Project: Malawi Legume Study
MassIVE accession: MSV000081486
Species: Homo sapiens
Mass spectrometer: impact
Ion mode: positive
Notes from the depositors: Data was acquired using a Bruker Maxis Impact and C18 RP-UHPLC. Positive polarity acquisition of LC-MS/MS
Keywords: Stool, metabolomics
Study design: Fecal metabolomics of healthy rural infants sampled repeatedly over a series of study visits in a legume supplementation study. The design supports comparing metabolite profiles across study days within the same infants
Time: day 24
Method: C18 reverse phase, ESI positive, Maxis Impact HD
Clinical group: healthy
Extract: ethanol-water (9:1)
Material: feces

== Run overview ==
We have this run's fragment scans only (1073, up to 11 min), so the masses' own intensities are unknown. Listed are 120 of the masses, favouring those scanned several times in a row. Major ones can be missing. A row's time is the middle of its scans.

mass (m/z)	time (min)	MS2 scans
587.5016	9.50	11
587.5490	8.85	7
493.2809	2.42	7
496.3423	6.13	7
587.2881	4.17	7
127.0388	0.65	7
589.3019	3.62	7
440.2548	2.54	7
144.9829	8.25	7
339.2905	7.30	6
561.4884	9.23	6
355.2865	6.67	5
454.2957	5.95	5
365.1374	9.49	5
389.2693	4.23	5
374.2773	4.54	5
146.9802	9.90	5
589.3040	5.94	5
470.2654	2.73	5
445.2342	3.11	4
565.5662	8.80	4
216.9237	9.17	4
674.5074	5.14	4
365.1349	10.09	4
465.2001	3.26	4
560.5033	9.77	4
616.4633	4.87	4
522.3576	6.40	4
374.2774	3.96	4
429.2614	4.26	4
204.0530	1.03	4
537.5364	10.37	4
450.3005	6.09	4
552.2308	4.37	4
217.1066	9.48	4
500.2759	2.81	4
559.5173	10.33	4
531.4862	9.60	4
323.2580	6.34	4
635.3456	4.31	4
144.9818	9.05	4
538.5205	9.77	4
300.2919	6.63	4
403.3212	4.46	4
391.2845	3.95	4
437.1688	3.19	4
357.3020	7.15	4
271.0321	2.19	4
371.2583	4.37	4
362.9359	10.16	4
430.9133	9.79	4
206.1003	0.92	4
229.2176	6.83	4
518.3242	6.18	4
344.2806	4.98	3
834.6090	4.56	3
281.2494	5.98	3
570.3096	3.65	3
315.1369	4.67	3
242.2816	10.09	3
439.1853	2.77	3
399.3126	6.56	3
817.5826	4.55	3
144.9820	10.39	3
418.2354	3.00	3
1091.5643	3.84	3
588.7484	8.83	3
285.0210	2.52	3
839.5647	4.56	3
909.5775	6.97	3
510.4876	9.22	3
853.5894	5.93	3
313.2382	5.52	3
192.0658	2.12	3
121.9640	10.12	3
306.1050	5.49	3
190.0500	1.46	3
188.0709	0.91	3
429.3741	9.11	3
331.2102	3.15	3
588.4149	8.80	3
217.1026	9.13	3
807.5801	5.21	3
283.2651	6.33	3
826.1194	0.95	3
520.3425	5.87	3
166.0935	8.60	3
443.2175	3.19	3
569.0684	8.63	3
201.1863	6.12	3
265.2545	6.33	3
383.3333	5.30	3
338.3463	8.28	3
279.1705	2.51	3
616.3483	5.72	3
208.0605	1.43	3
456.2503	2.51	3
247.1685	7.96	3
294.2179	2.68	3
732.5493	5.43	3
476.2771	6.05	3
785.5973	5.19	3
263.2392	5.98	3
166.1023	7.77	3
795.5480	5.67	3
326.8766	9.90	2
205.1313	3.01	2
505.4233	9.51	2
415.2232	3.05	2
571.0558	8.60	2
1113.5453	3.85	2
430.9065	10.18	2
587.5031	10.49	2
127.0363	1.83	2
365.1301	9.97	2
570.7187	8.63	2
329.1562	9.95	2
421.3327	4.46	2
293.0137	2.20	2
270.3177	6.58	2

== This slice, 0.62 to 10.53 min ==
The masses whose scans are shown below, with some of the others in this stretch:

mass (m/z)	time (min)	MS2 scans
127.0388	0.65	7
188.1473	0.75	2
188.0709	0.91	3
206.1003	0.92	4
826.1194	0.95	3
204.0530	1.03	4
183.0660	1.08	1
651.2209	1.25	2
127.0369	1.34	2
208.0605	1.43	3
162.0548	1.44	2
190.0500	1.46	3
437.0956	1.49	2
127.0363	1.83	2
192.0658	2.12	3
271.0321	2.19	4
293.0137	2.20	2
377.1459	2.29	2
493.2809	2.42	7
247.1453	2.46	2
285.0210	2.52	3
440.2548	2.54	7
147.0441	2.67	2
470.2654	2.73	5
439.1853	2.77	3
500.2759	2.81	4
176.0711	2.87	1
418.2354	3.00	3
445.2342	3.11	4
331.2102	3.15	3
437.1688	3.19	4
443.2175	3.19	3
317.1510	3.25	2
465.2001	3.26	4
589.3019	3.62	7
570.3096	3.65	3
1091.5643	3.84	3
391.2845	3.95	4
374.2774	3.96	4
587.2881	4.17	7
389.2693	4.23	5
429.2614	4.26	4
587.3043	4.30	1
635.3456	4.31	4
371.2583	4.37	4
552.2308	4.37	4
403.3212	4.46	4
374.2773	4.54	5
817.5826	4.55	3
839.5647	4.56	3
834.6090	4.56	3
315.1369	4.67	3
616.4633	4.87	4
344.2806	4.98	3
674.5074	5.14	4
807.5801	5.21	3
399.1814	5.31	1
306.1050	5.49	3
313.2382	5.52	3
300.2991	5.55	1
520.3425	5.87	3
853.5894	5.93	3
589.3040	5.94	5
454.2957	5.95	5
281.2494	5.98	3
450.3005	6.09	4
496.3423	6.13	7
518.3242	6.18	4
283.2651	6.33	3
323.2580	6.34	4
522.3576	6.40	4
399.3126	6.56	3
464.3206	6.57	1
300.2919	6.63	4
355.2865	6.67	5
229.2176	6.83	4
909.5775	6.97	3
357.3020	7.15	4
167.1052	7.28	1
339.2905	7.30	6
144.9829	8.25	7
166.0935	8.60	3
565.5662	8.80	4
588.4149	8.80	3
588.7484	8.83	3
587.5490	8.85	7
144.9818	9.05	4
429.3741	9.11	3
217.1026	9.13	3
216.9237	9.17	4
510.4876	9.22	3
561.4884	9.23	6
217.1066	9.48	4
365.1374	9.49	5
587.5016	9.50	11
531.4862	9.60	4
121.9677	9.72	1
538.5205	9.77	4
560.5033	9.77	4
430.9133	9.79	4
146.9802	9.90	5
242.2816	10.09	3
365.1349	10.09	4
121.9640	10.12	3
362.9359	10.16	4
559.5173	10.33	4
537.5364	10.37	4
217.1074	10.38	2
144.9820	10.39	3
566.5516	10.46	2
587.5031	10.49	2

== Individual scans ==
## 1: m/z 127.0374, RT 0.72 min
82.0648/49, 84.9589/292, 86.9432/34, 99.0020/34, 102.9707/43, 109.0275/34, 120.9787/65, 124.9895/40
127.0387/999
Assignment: Likely inorganic or metal-containing ion. Confidence 0.80.

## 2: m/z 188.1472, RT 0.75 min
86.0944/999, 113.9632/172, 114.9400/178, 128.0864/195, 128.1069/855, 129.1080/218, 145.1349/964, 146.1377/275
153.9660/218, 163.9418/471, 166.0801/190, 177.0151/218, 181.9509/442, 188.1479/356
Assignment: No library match. No confident formula.

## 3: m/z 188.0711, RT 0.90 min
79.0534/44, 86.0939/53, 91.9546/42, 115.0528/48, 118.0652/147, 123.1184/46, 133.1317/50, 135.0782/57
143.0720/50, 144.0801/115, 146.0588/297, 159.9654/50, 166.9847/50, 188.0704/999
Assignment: Peaks explained: 144.0801 C10H10N+, 118.0652 C8H8N+, 79.0534 C6H7+. The ion is C11H10NO2+.

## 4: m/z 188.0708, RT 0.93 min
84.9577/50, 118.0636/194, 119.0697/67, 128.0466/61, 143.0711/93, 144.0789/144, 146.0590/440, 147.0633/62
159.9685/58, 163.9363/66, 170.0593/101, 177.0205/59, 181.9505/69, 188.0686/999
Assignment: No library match. No confident formula. Losses from the precursor: H2O to 170.0593, C2H2O to 146.0590.

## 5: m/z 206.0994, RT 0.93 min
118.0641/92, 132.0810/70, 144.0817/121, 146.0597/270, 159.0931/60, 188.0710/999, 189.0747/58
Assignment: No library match. No confident formula. Fragments with one fitting formula: 144.0817 C10H10N+, 132.0810 C9H10N+.

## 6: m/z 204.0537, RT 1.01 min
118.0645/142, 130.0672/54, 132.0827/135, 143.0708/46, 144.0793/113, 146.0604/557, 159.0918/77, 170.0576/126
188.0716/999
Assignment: Probably not a sample metabolite as such: calcium adduct ion, CaC6H14NO4+. Confidence 0.66.

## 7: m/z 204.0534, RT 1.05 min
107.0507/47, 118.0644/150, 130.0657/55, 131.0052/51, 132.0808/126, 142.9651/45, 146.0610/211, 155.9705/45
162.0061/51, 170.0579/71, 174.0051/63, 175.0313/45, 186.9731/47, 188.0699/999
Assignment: Probably not a sample metabolite as such: calcium adduct ion, CaC6H14NO4+. Confidence 0.66.

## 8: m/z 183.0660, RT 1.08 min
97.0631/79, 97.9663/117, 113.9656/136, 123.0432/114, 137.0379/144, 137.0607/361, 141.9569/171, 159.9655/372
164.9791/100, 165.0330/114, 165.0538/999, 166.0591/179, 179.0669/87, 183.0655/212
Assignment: Fragments: 165.0538 C9H9O3+, 137.0607 C8H9O2+, 123.0432 C7H7O2+. Ion C9H11O4+, likely [M+H]+ of C9H10O4; structure open. Confidence 0.95.
Structure candidates for C9H10O4 [M+H]+, most likely first:
3,5-Dihydroxyphenylpropionoic acid, O=C(O)CCc1cc(O)cc(O)c1 (26%)
Dihydrocaffeic acid, O=C(O)CCc1ccc(O)c(O)c1 (18%)
4-Hydroxyphenyllactic acid, CC(O)(C(=O)O)c1ccc(O)cc1 (7%)
O=C(O)CCc1ccc(O)cc1O (4%)
not listed (45%)

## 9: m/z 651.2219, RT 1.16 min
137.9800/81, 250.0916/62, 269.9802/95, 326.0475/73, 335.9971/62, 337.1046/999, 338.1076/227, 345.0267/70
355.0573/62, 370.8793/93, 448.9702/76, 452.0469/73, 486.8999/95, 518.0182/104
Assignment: Likely Diethylene glycol dibenzoate, O=C(OCCOCCOC(=O)c1ccccc1)c1ccccc1 (C18H18O5, [2M+Na]+). Another ion of the same compound would help confirm this. Confidence 0.80.

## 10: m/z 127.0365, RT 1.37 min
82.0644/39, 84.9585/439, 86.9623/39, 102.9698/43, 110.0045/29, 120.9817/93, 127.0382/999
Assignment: Likely inorganic or metal-containing ion. Confidence 0.80.

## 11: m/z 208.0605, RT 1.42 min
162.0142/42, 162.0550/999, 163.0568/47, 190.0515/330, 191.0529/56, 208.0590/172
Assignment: Ion C10H10NO4+, likely [M+H]+ of C10H9NO4; structure open. This scan alone may not settle the call. Confidence 0.88.

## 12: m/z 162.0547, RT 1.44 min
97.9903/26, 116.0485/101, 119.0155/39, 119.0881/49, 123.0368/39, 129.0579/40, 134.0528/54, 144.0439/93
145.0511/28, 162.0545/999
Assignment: The ion is C9H8NO2+. May be an in-source fragment.

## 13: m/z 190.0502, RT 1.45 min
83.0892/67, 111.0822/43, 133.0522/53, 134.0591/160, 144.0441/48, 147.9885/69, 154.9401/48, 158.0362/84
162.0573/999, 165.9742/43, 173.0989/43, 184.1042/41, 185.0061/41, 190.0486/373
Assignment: Appears at about the same time as scan 11, and together they fit one molecule, C10H9NO4, as [M+H]+ there and [M+H-H2O]+ here. That would make the ion C10H8NO3+.

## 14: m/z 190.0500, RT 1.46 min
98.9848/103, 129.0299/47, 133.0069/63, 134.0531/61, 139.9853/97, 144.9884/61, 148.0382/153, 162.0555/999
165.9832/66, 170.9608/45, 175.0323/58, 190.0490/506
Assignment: Appears at about the same time as scan 11, and the two masses fit one molecule, C10H9NO4, as [M+H]+ there and [M+H-H2O]+ here. The ion is then C10H8NO3+.
Structure candidates for C10H7NO3 [M+H]+, most likely first:
Kynurenic acid, O=C(O)c1cc(=O)c2ccccc2[nH]1 (30%)
2,8b-dihydro-1aH-oxireno[2,3-a][3]benzazepine-3,4-dione, O=C1NC2OC2c2ccccc2C1=O (5%)
8-hydroxy-2-quinolinecarboxylic acid, O=C(O)c1ccc2cccc(O)c2n1 (4%)
not listed (61%)

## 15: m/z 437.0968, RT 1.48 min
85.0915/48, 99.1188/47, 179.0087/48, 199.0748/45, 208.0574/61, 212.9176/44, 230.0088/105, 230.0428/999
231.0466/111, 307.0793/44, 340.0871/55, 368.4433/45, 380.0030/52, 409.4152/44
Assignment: Appears at about the same time as scan 11, and together they fit one molecule, C10H9NO4, as [M+H]+ there and [2M+Na]+ here. The ion is then C20H18N2NaO8+.

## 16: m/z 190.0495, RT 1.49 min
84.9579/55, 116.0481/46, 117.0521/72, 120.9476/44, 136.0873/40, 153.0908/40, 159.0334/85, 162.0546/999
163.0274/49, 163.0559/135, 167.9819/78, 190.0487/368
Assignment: Appears at about the same time as scan 11, and the two masses fit one molecule, C10H9NO4, as [M+H]+ there and [M+H-H2O]+ here. From this scan alone: [M+H]+ of C10H7NO3; best candidate, uncertain: Kynurenic acid, O=C(O)c1cc(=O)c2ccccc2[nH]1. Confidence 0.53. Likely class: Quinolines and derivatives.
Structure candidates for C10H7NO3 [M+H]+, most likely first:
Kynurenic acid, O=C(O)c1cc(=O)c2ccccc2[nH]1 (53%)
8-hydroxy-2-quinolinecarboxylic acid, O=C(O)c1ccc2cccc(O)c2n1 (5%)
not listed (42%)

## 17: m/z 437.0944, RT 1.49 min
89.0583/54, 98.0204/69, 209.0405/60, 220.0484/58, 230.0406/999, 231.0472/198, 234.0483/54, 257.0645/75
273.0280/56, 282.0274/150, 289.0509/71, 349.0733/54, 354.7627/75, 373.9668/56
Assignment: Appears at about the same time as scan 11, and the two masses fit one molecule, C10H9NO4, as [M+H]+ there and [2M+Na]+ here. The ion is then C20H18N2NaO8+.

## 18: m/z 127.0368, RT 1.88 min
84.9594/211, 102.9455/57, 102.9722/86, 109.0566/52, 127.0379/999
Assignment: Likely inorganic or metal-containing ion. This scan alone may not settle the call. Confidence 0.62.

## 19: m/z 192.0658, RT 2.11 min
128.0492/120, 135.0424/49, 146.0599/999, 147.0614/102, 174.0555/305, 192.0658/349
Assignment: Likely (2-oxo-2,3-dihydro-1H-indol-3-yl)acetic acid, O=C(O)CC1C(O)=Nc2ccccc21 (C10H9NO3, [M+H]+). Confidence 0.78. Likely class: Indoles and derivatives.
Structure candidates for C10H9NO3 [M+H]+, most likely first:
(2-oxo-2,3-dihydro-1H-indol-3-yl)acetic acid, O=C(O)CC1C(O)=Nc2ccccc21 (78%)
4-hydroxy-1,2-dihydroquinoline-2-carboxylic acid, O=C(O)C1C=C(O)c2ccccc2N1 (3%)
not listed (19%)

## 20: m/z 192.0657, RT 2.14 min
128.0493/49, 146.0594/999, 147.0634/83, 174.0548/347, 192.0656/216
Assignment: Fragment formulas: 174.0548 C10H8NO2+, 146.0594 C9H8NO+. Likely (2-oxo-2,3-dihydro-1H-indol-3-yl)acetic acid, O=C(O)CC1C(O)=Nc2ccccc21 (C10H9NO3, [M+H]+). Confidence 0.78. Likely class: Indoles and derivatives.
Structure candidates for C10H9NO3 [M+H]+, most likely first:
(2-oxo-2,3-dihydro-1H-indol-3-yl)acetic acid, O=C(O)CC1C(O)=Nc2ccccc21 (78%)
4-hydroxy-1,2-dihydroquinoline-2-carboxylic acid, O=C(O)C1C=C(O)c2ccccc2N1 (3%)
not listed (19%)

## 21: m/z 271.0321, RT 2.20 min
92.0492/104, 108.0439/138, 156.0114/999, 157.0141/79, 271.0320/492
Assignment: Assigned product ions: 156.0114 C6H6NO2S+, 108.0439 C6H6NO+, 92.0492 C6H6N+. [M+H]+ of sulfamethizole (C9H10N4O2S2); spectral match. S(=O)(=O)(Nc1nnc(C)s1)c1ccc(N)cc1. Class: Benzene and substituted derivatives.

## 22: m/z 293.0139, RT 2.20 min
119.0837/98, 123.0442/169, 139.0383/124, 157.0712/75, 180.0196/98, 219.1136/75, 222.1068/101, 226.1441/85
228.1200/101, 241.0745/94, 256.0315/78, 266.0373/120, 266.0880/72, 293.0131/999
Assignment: Comes out with scan 21, and together they fit one molecule, C9H10N4O2S2, as [M+H]+ there and [M+Na]+ here. So this ion is probably C9H10N4NaO2S2+.

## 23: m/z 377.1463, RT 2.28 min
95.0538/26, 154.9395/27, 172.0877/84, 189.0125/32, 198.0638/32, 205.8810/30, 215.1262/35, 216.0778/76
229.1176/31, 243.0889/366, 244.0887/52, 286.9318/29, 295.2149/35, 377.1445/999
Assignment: Fragment formulas: 244.0887 C16H10N3+, 243.0889 C12H11N4O2+, 216.0778 C11H10N3O2+, 172.0877 C10H10N3+. [M+H]+ of C17H20N4O6; best candidate, uncertain: Riboflavin, Cc1cc2nc3c(=O)[nH]c(=O)nc-3n(CC(O)C(O)C(O)CO)c2cc1C. Confidence 0.56. Likely class: Pteridines and derivatives.
Structure candidates for C17H20N4O6 [M+H]+, most likely first:
Riboflavin, Cc1cc2nc3c(=O)[nH]c(=O)nc-3n(CC(O)C(O)C(O)CO)c2cc1C (56%)
Cc1ccc2c(nc3c(=O)[nH]c(=O)nc-3n2CC(O)C(O)C(O)CO)c1C (11%)
Cc1cc2nc3c(=O)n(O)c(=O)nc-3n(CC(O)C(O)CCO)c2cc1C (in silico) (3%)
not listed (30%)

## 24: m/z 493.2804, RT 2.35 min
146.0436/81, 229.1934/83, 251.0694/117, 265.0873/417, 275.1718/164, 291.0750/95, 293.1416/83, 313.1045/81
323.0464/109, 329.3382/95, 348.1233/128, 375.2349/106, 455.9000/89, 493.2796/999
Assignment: Ion C28H37N4O4+, likely [M+H]+ of C28H36N4O4; structure open. This scan alone may not settle the call. Confidence 0.78.
Structure candidates for C28H36N4O4 [M+H]+, most likely first:
O=C1C2c3cc(ccc3OC2c2ccc(O)cc2)C2CC(O)=NCCCN1CCCCNCCCN2 (30%)
O=C1CC2NCCCNCCCCN(CCCN1)C(=O)C1c3c(cccc32)OC1c1ccc(O)cc1 (9%)
O=C1CC2NCCCNCCCCN(CCCN1)C(=O)C=Cc1ccc(O)c(c1)Oc1ccc2cc1 (4%)
not listed (57%)

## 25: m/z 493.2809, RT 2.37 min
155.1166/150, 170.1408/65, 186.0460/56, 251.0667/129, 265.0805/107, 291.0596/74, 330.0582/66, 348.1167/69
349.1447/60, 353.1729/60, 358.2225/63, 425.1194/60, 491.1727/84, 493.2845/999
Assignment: The ion is C28H37N4O4+. This scan alone may not settle the call.

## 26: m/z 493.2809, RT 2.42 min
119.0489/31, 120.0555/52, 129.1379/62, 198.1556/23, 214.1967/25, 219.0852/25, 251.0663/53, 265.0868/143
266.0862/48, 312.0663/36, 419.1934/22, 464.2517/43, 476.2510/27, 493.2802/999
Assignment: [M+H]+ of C28H36N4O4; a weak lead is O=C1C2c3cc(ccc3OC2c2ccc(O)cc2)C2CC(O)=NCCCN1CCCCNCCCN2 or something close to it. This scan alone may not settle the call. Confidence 0.51.
Structure candidates for C28H36N4O4 [M+H]+, most likely first:
O=C1C2c3cc(ccc3OC2c2ccc(O)cc2)C2CC(O)=NCCCN1CCCCNCCCN2 (38%)
O=C1CC2NCCCNCCCCN(CCCN1)C(=O)C1c3c(cccc32)OC1c1ccc(O)cc1 (11%)
O=C1CC2NCCCNCCCCN(CCCN1)C(=O)C=Cc1ccc(O)c(c1)Oc1ccc2cc1 (5%)
not listed (46%)

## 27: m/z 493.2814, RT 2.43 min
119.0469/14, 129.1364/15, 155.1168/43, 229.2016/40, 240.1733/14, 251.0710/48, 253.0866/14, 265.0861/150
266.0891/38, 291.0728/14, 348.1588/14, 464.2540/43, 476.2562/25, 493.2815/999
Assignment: Fragments: 464.2540 C27H34N3O4+, 265.0861 C17H13O3+, 251.0710 C16H11O3+, 155.1168 C8H15N2O+. Ion C28H37N4O4+, likely [M+H]+ of C28H36N4O4; structure open. Confidence 0.90.
Structure candidates for C28H36N4O4 [M+H]+, most likely first:
O=C1C2c3cc(ccc3OC2c2ccc(O)cc2)C2CC(O)=NCCCN1CCCCNCCCN2 (27%)
O=C1CC2NCCCNCCCCN(CCCN1)C(=O)C=Cc1ccc(O)c(c1)Oc1ccc2cc1 (15%)
O=C1CC2NCCCNCCCCN(CCCN1)C(=O)C1c3c(cccc32)OC1c1ccc(O)cc1 (14%)
not listed (44%)

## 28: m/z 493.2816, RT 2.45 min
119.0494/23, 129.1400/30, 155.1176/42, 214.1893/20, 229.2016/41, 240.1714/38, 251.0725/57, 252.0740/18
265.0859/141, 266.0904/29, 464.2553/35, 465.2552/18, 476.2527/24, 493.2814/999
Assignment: Assigned product ions: 265.0859 C17H13O3+, 155.1176 C8H15N2O+. Ion C28H37N4O4+, likely [M+H]+ of C28H36N4O4; structure open. Confidence 0.91.
Structure candidates for C28H36N4O4 [M+H]+, most likely first:
O=C1C2c3cc(ccc3OC2c2ccc(O)cc2)C2CC(O)=NCCCN1CCCCNCCCN2 (27%)
O=C1CC2NCCCNCCCCN(CCCN1)C(=O)C=Cc1ccc(O)c(c1)Oc1ccc2cc1 (15%)
O=C1CC2NCCCNCCCCN(CCCN1)C(=O)C1c3c(cccc32)OC1c1ccc(O)cc1 (14%)
not listed (44%)

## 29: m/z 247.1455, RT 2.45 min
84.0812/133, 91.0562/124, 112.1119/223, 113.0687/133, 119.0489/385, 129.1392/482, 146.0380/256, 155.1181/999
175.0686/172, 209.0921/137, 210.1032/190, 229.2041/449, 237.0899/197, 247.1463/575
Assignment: Best ion formula, uncertain: C14H19N2O2+. This scan alone may not settle the call.

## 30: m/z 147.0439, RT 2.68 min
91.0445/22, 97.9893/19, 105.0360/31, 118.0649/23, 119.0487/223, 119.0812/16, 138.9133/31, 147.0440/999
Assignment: The ion is C9H7O2+. Confidence 0.99.

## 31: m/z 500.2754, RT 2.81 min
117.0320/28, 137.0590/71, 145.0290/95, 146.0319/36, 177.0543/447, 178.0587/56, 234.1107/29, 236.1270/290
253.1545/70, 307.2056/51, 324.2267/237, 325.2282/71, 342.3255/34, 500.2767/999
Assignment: Assigned product ions: 324.2267 C17H30N3O3+, 236.1270 C13H18NO3+, 177.0543 C10H9O3+, 145.0290 C9H5O2+. Ion C27H38N3O6+, likely [M+H]+ of C27H37N3O6; structure open. Confidence 0.96.
Structure candidates for C27H37N3O6 [M+H]+, most likely first:
COc1cc(C=CC(=O)NCCCCNCCCNC(=O)CCc2ccc(O)c(OC)c2)ccc1O (in silico) (9%)
COc1cc(C=CC(=O)N(CCCCN)CCCNC(=O)CCc2ccc(O)c(OC)c2)ccc1O (in silico) (5%)
not listed (86%)

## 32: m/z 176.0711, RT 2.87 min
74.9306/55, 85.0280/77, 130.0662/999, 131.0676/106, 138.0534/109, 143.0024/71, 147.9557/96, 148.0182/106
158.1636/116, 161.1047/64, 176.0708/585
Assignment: Fragment formulas: 130.0662 C9H8N+, 85.0280 C4H5O2+. Ion C10H10NO2+, likely [M+H]+ of C10H9NO2; structure open. Confidence 0.99.
Structure candidates for C10H9NO2 [M+H]+, most likely first:
Indole-3-acetic acid, O=C(O)Cc1c[nH]c2ccccc12 (30%)
not listed (70%)

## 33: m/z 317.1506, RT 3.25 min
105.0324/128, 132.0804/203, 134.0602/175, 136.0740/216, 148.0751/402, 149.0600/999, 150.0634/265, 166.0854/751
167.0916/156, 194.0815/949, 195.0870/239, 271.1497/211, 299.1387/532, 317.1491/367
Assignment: Assigned product ions: 299.1387 C17H19N2O3+, 194.0815 C10H12NO3+, 166.0854 C9H12NO2+, 149.0600 C9H9O2+. The ion is C17H21N2O4+. Confidence 0.98.

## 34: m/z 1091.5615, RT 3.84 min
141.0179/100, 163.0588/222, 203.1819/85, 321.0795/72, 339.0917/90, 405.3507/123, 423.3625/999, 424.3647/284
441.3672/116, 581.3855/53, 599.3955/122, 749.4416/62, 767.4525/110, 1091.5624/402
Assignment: Fragment formulas: 767.4525 C41H67O13+, 423.3625 C30H47O+, 405.3507 C30H45+, 339.0917 C12H19O11+, 163.0588 C6H11O5+, 141.0179 C6H5O4+. Ion C53H87O23+, likely [M+H]+ of C53H86O23; structure open. Confidence 0.95.
Structure candidates for C53H86O23 [M+H]+, most likely first:
CC1(C)CC(OC2OCC(O)C(O)C2O)C2(C)CCC3(C)C(=CCC4C5(C)CCC(OC6OC(C(=O)O)C(O)C(O)C6OC6OC(CO)C(O)C(O)C6OC6OC(CO)C(O)C(O)C6O)C(C)(CO)C5CCC43C)C2C1 (in silico) (9%)
CC1(C)CC2C3=CCC4C5(C)CCC(OC6OC(C(=O)O)C(O)C(O)C6OC6OC(CO)C(O)C(O)C6OC6OC(CO)C(O)C(O)C6O)C(C)(CO)C5CCC4(C)C3(C)CCC2(C)CC1OC1OCC(O)C(O)C1O (8%)
not listed (83%)

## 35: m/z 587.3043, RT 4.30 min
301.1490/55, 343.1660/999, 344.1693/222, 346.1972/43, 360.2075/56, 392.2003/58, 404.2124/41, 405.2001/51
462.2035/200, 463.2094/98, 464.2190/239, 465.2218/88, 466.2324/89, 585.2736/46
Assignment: Best ion formula, uncertain: C27H48NaO12+. Another ion of the same compound would help confirm this. Much of the strong signal is not assigned to this ion.

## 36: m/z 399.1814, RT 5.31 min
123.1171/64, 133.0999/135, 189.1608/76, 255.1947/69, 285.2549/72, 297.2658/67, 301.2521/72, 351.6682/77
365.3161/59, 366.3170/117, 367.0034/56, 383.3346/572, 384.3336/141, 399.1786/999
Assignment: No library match. No confident formula. Fragments with one fitting formula: 123.1171 C9H15+.

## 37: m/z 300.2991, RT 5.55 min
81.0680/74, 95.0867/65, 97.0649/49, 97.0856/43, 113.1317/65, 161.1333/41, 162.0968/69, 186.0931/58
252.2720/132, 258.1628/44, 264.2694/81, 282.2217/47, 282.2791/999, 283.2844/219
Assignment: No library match. No confident formula. Fragments with one fitting formula: 113.1317 C8H17+, 95.0867 C7H11+.

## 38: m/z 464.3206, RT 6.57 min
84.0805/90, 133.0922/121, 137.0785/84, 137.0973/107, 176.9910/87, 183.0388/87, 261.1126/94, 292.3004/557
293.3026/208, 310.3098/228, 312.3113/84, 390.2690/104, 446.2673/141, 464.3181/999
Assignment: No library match. No confident formula. Fragments with one fitting formula: 137.0973 C9H13O+, 84.0805 C5H10N+.

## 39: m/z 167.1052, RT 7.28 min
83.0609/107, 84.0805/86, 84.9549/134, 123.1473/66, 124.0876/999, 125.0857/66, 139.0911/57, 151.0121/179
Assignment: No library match. No confident formula.

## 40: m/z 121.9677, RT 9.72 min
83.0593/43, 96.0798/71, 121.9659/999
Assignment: Likely inorganic or metal-containing ion. This scan alone may not settle the call. Confidence 0.55.

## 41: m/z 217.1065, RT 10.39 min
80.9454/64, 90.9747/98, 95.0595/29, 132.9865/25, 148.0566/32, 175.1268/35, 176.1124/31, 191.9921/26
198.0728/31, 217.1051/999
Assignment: Likely inorganic or metal-containing ion. This scan alone may not settle the call. Confidence 0.71.

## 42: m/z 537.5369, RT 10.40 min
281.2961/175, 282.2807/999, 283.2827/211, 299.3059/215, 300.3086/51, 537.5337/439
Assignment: [M+H]+ of C34H68N2O2; a weak lead is N-[2-(hexadecanoylamino)ethyl]hexadecanamide, CCCCCCCCCCCCCCCC(=O)NCCNC(=O)CCCCCCCCCCCCCCC or something close to it. Confidence 0.59. Likely class: Fatty Acyls. This scan alone may not settle the call.

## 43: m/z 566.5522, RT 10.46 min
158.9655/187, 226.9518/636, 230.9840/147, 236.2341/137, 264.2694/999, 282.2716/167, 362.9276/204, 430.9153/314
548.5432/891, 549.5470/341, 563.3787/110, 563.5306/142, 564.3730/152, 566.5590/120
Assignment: Fragment formulas: 548.5432 C36H70NO2+, 264.2694 C18H34N+. Probably Cer 36:1;O2, C36H71NO3, as [M+H]+.

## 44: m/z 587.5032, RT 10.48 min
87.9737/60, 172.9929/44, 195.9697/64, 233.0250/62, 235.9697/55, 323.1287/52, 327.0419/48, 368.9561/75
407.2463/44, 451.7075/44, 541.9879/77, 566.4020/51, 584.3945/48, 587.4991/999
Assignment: Best ion formula, uncertain: C36H68NaO4+. Another ion of the same compound would help confirm this.

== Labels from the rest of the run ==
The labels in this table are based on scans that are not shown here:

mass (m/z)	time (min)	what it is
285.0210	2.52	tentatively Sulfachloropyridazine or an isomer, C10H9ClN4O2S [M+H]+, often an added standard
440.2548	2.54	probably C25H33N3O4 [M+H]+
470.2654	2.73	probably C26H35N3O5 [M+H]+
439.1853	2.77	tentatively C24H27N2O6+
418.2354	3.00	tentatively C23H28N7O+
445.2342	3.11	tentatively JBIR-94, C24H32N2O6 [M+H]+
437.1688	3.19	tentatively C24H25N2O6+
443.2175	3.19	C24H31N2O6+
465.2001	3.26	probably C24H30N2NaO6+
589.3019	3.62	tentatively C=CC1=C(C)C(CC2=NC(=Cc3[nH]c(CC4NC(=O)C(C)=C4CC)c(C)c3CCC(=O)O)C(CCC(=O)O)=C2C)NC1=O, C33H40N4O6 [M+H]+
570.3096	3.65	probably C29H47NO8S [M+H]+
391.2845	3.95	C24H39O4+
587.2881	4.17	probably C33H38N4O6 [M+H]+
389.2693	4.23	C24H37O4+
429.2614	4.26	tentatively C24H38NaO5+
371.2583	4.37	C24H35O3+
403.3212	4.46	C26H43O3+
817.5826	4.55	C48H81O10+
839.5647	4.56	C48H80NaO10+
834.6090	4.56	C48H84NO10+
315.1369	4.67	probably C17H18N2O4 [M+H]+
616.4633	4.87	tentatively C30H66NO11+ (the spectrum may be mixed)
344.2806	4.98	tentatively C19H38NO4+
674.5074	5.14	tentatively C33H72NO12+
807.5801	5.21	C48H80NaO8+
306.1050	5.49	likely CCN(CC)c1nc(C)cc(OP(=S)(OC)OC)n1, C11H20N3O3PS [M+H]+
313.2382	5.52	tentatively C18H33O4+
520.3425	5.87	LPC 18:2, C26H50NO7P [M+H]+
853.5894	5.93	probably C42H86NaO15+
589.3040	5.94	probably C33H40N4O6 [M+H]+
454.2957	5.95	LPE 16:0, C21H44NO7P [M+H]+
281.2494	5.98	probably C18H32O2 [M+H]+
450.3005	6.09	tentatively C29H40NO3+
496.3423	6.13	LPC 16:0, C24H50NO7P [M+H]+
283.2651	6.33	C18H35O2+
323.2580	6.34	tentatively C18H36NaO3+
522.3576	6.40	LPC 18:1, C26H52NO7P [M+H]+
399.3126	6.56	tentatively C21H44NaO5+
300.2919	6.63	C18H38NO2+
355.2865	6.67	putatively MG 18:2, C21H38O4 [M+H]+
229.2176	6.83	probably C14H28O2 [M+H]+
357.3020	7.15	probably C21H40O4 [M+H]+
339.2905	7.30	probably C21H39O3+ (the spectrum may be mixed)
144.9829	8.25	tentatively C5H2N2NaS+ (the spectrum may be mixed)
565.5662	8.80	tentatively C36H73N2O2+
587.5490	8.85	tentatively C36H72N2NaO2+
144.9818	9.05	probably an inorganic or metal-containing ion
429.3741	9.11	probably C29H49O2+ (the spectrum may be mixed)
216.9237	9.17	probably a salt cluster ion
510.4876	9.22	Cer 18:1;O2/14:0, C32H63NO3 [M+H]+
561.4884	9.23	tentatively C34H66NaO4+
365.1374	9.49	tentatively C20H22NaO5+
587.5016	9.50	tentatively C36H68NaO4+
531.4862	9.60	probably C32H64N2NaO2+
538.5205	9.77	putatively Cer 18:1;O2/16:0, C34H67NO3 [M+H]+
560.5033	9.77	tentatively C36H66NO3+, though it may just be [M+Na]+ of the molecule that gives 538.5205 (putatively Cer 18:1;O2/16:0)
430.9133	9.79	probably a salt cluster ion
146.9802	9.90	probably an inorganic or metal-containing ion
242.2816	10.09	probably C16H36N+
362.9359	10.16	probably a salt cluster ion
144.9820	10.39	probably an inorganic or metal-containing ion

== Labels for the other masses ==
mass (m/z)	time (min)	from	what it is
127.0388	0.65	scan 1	probably an inorganic or metal-containing ion
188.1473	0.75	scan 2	unlabelled
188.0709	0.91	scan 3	probably C11H10NO2+
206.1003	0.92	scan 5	unlabelled
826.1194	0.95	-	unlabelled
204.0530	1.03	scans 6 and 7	probably a calcium adduct ion
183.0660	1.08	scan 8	probably C9H10O4 [M+H]+
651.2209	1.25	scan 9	likely Diethylene glycol dibenzoate, C18H18O5 [2M+Na]+, usually a lab contaminant
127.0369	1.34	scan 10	probably an inorganic or metal-containing ion
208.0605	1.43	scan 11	probably C10H9NO4 [M+H]+
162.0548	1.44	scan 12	probably C9H8NO2+
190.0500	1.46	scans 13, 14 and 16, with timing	tentatively Kynurenic acid, C10H7NO3 [M+H]+, though it may just be [M+H-H2O]+ of the molecule that gives 208.0605 (C10H9NO4)
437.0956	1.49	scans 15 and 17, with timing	probably [2M+Na]+ of the molecule that gives 208.0605 (C10H9NO4)
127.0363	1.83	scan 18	probably an inorganic or metal-containing ion
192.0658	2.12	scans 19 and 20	likely (2-oxo-2,3-dihydro-1H-indol-3-yl)acetic acid, C10H9NO3 [M+H]+
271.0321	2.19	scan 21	putatively sulfamethizole, C9H10N4O2S2 [M+H]+, often an added standard
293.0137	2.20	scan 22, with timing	probably [M+Na]+ of the molecule that gives 271.0321 (putatively sulfamethizole), often an added standard
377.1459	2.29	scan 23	tentatively Riboflavin, C17H20N4O6 [M+H]+
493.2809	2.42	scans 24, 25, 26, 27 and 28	tentatively O=C1C2c3cc(ccc3OC2c2ccc(O)cc2)C2CC(O)=NCCCN1CCCCNCCCN2 or an isomer, C28H36N4O4 [M+H]+
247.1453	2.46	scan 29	tentatively C14H19N2O2+
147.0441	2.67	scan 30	C9H7O2+
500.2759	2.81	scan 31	probably C27H37N3O6 [M+H]+
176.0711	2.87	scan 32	probably C10H9NO2 [M+H]+
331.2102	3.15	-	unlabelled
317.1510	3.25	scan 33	C17H21N2O4+
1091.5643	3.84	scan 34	probably C53H86O23 [M+H]+
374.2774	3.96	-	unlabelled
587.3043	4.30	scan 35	tentatively C27H48NaO12+ (the spectrum may be mixed)
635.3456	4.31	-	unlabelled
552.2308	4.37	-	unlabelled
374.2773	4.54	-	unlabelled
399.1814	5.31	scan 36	unlabelled
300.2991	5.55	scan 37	unlabelled
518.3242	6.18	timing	probably [M+Na]+ of the molecule that gives 496.3423 (LPC 16:0)
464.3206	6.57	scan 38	unlabelled
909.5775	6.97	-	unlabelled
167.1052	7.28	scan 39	unlabelled
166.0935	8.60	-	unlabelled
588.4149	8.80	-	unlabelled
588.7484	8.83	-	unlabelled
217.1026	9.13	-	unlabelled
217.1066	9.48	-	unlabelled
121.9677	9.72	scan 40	probably an inorganic or metal-containing ion
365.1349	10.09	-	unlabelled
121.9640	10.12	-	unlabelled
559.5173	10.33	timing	probably [M+Na]+ of the molecule that gives 537.5364 (tentatively N-[2-(hexadecanoylamino)ethyl]hexadecanamide or an isomer), usually a lab contaminant
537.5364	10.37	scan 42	tentatively N-[2-(hexadecanoylamino)ethyl]hexadecanamide or an isomer, C34H68N2O2 [M+H]+, usually a lab contaminant
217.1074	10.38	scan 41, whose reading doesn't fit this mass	unlabelled
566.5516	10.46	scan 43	likely Cer 36:1;O2, C36H71NO3 [M+H]+
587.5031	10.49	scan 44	tentatively C36H68NaO4+

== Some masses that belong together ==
- At 1.43 min, 2 masses probably come from one molecule, C10H9NO4: 208.0605 [M+H]+ and 437.0956 [2M+Na]+.
- At 2.19 min, 2 masses probably come from one molecule, putatively sulfamethizole (C9H10N4O2S2), often an added standard: 271.0321 [M+H]+ and 293.0137 [M+Na]+.
- At 6.13 min, 2 masses probably come from one molecule, LPC 16:0 (C24H50NO7P): 496.3423 [M+H]+ and 518.3242 [M+Na]+.
- At 10.37 min, 2 masses probably come from one molecule, tentatively N-[2-(hexadecanoylamino)ethyl]hexadecanamide or an isomer (C34H68N2O2), usually a lab contaminant: 537.5364 [M+H]+ and 559.5173 [M+Na]+.